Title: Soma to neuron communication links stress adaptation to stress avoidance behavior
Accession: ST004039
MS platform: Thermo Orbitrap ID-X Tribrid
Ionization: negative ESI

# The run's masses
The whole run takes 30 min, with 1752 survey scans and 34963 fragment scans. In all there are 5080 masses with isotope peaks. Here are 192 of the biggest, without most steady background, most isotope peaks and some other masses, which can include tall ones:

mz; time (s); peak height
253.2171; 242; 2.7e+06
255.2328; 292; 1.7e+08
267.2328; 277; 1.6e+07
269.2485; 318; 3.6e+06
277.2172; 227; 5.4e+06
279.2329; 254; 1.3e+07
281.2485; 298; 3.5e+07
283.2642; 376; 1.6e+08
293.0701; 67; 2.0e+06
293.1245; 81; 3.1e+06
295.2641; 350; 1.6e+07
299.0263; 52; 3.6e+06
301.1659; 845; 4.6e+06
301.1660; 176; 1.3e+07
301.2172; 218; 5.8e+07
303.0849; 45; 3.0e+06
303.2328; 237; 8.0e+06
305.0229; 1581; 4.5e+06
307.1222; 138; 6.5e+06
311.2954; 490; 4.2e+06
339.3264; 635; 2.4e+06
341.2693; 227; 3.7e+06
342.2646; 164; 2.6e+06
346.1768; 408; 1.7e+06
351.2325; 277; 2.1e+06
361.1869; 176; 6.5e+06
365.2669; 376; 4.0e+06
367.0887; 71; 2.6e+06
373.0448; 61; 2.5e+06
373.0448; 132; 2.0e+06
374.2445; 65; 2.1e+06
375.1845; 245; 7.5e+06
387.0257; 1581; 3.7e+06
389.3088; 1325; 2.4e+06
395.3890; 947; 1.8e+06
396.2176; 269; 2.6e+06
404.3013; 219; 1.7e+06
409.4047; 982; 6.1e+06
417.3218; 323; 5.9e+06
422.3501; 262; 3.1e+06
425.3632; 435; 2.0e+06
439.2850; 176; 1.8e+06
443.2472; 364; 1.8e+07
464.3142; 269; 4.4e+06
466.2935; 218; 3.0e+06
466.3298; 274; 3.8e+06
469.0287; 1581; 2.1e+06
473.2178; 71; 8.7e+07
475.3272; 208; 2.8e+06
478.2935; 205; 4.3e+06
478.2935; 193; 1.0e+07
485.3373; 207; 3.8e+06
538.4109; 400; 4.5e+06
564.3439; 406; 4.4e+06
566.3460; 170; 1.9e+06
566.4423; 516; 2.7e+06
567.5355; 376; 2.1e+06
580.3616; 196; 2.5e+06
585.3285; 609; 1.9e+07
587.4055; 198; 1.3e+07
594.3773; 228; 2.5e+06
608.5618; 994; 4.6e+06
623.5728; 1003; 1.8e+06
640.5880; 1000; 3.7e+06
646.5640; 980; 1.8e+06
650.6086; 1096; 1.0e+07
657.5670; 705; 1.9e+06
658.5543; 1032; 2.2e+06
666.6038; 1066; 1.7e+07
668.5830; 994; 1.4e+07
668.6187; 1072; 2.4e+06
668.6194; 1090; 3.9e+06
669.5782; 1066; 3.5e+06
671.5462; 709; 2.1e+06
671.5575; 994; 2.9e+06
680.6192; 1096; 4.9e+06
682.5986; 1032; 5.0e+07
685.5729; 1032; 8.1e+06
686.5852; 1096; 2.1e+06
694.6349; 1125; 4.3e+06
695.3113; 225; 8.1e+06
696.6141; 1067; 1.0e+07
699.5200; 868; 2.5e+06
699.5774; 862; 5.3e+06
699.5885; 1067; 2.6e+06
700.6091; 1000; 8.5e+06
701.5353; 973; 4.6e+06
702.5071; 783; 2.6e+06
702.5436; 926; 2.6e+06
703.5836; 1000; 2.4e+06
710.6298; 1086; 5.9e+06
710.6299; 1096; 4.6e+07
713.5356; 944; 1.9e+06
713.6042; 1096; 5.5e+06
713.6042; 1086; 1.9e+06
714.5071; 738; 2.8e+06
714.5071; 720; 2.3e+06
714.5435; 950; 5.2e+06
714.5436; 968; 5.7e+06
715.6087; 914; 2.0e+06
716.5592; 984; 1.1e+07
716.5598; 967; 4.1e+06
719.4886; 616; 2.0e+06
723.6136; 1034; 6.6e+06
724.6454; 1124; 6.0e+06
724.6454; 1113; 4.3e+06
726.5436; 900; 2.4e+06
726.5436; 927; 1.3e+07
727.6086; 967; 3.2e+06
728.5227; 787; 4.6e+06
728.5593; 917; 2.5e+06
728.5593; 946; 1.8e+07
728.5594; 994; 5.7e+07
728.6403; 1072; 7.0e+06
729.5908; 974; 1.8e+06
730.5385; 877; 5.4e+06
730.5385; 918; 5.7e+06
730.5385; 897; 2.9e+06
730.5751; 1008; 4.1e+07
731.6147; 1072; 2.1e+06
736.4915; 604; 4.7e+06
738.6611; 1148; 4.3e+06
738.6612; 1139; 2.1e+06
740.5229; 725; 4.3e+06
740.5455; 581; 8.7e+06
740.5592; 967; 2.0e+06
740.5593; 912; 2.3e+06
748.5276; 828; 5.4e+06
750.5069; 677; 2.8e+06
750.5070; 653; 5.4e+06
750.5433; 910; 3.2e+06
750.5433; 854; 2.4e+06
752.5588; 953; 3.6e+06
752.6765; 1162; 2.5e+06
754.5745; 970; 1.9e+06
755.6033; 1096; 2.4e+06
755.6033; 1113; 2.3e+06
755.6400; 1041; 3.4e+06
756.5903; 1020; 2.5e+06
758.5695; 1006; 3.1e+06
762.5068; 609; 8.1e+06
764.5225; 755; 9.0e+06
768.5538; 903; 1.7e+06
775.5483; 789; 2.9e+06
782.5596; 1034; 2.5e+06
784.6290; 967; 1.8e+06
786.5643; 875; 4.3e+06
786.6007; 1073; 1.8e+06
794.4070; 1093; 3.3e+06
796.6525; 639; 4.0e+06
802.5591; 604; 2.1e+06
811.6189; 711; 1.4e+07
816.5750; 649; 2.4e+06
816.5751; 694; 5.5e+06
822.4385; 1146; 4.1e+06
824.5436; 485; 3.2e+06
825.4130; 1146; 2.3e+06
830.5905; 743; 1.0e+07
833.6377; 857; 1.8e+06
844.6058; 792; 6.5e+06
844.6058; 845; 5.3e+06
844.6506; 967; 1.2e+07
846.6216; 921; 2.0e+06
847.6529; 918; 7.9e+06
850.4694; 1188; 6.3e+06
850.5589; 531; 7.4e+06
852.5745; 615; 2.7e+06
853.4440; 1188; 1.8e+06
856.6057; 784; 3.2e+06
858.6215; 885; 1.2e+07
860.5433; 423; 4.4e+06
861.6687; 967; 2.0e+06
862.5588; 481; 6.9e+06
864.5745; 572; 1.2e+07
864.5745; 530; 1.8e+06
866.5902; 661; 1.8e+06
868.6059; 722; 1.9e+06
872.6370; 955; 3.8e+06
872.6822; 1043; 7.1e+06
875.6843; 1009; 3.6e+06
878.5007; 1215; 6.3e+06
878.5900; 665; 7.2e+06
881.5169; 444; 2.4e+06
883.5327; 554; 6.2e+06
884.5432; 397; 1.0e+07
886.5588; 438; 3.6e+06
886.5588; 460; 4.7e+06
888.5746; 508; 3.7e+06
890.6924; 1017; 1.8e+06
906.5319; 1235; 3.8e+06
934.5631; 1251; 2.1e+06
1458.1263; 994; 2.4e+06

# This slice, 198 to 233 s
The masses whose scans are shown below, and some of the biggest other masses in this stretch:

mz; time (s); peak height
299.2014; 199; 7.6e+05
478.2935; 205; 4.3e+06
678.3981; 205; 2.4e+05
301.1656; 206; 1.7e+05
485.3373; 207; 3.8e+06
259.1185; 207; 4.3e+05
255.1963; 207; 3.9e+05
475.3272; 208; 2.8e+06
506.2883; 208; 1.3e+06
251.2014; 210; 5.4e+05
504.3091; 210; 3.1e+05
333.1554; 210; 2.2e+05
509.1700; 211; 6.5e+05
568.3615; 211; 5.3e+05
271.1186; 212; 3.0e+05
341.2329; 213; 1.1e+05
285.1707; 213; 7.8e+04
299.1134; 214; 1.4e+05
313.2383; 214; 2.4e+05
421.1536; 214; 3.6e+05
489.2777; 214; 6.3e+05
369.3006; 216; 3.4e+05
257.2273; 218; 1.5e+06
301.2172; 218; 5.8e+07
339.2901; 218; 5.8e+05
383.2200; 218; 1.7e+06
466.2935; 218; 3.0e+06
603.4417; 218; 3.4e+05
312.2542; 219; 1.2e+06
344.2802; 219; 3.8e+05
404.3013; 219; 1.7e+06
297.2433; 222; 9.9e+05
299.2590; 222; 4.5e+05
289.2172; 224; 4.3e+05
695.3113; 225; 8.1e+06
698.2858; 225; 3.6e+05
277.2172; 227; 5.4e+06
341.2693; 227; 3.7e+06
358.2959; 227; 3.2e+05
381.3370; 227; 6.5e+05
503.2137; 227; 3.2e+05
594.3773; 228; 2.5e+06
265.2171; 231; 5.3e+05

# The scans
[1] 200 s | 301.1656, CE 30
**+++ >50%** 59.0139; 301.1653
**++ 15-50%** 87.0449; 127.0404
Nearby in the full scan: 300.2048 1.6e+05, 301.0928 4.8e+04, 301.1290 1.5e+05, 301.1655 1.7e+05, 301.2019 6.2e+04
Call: Composition C15H25O6-; not identified further. Confidence 0.94.

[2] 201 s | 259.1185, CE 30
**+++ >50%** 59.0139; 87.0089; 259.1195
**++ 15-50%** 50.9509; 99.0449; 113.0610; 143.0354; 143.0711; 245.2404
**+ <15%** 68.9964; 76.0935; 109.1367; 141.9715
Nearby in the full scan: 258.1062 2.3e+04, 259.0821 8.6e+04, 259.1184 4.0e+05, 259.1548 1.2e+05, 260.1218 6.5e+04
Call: Fragment formulas: 143.0711 C7H11O3-, 99.0449 C5H7O2-, 87.0089 C3H3O3-, 59.0139 C2H3O2-. Composition C12H19O6-; not identified further. Confidence 1.00.

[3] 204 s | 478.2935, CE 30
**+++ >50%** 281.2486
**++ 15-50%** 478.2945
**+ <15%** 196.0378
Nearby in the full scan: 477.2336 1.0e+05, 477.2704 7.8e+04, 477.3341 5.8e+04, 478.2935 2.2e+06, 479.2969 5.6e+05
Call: Lipid: LPE 18:1 (C23H46NO7P, [M-H]-).

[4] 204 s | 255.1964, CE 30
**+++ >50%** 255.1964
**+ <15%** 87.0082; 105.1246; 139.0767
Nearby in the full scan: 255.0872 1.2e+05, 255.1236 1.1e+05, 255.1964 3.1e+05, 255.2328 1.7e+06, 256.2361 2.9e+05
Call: Assigned product ions: 139.0767 C8H11O2-, 87.0082 C3H3O3-. Composition C15H27O3-; not identified further. Confidence 0.96.

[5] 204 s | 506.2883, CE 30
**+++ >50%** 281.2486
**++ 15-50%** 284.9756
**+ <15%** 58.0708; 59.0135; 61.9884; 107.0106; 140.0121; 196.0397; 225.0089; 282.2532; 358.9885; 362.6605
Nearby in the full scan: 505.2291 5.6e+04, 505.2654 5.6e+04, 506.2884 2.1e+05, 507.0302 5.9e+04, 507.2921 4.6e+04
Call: Likely formula C24H46NO8P ([M-H]-, ion C24H45NO8P-). Confidence 0.94.
Structure candidates for C24H46NO8P [M-H]-, most likely first:
CCCCCCCCC=CCCCCCCCC(=O)OCC(COP(=O)(O)OCCN)OC=O (in silico) 15%
CCCCCCCCC=CCCCCCCCC(=O)OC(COC=O)COP(=O)(O)OCCN (in silico) 8%
other 77%

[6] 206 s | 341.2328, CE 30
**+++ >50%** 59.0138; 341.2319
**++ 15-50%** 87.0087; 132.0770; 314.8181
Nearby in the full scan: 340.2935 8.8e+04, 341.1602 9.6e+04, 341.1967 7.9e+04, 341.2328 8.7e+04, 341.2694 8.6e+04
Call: Peaks explained: 87.0087 C3H3O3-, 59.0138 C2H3O2-. Composition C19H33O5-; not identified further. Confidence 0.94.

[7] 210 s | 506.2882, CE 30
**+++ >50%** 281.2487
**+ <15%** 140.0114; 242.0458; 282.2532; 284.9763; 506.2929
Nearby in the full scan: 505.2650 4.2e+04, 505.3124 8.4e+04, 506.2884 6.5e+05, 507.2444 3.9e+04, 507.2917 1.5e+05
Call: Likely formula C24H46NO8P ([M-H]-, ion C24H45NO8P-). Confidence 0.98.
Structure candidates for C24H46NO8P [M-H]-, most likely first:
CCCCCCCCC=CCCCCCCCC(=O)OCC(COP(=O)(O)OCCN)OC=O (in silico) 15%
CCCCCCCCC=CCCCCCCCC(=O)OC(COC=O)COP(=O)(O)OCCN (in silico) 8%
other 77%

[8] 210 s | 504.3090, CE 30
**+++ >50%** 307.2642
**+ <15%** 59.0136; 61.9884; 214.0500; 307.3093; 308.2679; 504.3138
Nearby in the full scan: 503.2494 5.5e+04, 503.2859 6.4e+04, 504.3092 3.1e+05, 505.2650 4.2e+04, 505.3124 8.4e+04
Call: Assigned product ions: 307.2642 C20H35O2-, 214.0500 C12H8NO3-. Fragments are those of a lysophosphatidylethanolamine. Mass fits LPE 20:2, C25H48NO7P, as [M-H]-.

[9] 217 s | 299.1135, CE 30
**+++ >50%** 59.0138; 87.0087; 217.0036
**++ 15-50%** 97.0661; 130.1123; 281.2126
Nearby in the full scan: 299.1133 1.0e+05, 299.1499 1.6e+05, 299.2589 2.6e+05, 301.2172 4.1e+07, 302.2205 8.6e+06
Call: Composition C14H19O7-; not identified further. A better scan would help confirm this. Confidence 0.90. The spectrum may be mixed.

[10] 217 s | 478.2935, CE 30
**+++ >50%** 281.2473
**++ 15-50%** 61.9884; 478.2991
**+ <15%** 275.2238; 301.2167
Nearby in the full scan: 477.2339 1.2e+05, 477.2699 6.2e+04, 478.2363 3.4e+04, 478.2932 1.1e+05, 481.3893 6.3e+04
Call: Tentative composition C23H45NO7P-.

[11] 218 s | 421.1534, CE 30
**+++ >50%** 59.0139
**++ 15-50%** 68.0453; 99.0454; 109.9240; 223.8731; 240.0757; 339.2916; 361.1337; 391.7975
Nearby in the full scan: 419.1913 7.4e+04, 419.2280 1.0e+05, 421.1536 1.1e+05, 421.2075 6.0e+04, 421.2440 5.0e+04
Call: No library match. No formula scored well. Precursor loses C2H4O2 to 361.1337. The spectrum may be mixed.

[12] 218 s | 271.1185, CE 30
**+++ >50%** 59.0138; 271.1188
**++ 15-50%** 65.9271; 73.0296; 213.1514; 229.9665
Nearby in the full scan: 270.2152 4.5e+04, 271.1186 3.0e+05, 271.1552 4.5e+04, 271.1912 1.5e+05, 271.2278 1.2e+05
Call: Tentative composition C13H19O6-. Confidence 0.64. The spectrum may be mixed.

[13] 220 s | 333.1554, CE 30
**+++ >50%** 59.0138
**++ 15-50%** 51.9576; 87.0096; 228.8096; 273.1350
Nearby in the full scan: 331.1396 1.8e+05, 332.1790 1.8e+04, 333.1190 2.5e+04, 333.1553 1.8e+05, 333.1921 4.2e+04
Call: Tentative composition C15H25O8-. Confidence 0.85.

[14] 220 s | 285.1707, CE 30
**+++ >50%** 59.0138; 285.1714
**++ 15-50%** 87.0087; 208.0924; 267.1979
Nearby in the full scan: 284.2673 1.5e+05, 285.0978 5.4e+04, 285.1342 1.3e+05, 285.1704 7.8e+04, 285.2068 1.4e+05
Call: Tentative composition C15H25O5-. Confidence 0.62. The spectrum may be mixed.

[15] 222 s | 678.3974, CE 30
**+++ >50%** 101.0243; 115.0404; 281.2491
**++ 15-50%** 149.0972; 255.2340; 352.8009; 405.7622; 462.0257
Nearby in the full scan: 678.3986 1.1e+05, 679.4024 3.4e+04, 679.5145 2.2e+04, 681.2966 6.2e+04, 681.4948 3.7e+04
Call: Assigned ions: 281.2491 C18H33O2-, 149.0972 C10H13O-, 115.0404 C5H7O3-, 101.0243 C4H5O3-. Tentative composition C33H61NO11P-.

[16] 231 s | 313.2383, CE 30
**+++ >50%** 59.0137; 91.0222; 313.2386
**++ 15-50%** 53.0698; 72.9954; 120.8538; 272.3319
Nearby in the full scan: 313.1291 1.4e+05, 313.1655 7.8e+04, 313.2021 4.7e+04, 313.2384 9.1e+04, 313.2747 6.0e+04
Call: Tentative composition C18H33O4-. The spectrum may be mixed.

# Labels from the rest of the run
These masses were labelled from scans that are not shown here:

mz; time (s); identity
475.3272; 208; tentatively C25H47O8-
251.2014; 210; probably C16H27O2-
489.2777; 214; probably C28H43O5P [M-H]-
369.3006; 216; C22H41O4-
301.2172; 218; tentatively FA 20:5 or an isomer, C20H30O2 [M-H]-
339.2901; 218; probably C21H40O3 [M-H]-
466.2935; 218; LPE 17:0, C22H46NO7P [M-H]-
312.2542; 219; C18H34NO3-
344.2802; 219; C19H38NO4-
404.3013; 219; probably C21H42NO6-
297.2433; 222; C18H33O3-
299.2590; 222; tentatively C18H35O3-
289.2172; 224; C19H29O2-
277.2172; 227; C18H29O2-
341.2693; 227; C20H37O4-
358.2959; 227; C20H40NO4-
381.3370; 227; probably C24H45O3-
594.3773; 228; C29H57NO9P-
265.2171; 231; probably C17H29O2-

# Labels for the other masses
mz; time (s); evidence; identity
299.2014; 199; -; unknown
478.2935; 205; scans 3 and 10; LPE 18:1, C23H46NO7P [M-H]-
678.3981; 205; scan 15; tentatively C33H61NO11P-
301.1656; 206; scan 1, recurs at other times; C15H25O6- (perhaps background, or a peak's tail)
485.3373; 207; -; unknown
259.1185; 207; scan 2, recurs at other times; C12H19O6- (perhaps background, or a peak's tail)
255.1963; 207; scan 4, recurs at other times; C15H27O3- (perhaps background, or a peak's tail)
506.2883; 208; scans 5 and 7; probably C24H46NO8P [M-H]-
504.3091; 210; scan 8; LPE 20:2, C25H48NO7P [M-H]-
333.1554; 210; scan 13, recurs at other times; tentatively C15H25O8- (perhaps background, or a peak's tail)
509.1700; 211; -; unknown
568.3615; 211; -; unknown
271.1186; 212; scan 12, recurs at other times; tentatively C13H19O6- (the spectrum may be mixed) (perhaps background, or a peak's tail)
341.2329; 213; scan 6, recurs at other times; C19H33O5- (perhaps background, or a peak's tail)
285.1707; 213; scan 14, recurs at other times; tentatively C15H25O5- (the spectrum may be mixed) (perhaps background, or a peak's tail)
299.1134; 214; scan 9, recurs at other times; probably C14H19O7- (the spectrum may be mixed) (perhaps background, or a peak's tail)
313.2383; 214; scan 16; tentatively C18H33O4- (the spectrum may be mixed)
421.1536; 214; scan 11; unknown
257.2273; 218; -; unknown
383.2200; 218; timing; probably [M-H+CH3COONa]- of the molecule that gives 301.2172 (tentatively FA 20:5 or an isomer)
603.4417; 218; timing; probably [2M-H]- of the molecule that gives 301.2172 (tentatively FA 20:5 or an isomer)
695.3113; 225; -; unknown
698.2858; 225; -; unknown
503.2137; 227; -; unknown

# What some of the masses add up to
- At 218 s, 3 masses probably come from one molecule, tentatively FA 20:5 or an isomer (C20H30O2): 301.2172 [M-H]-, 383.2200 [M-H+CH3COONa]- and 603.4417 [2M-H]-.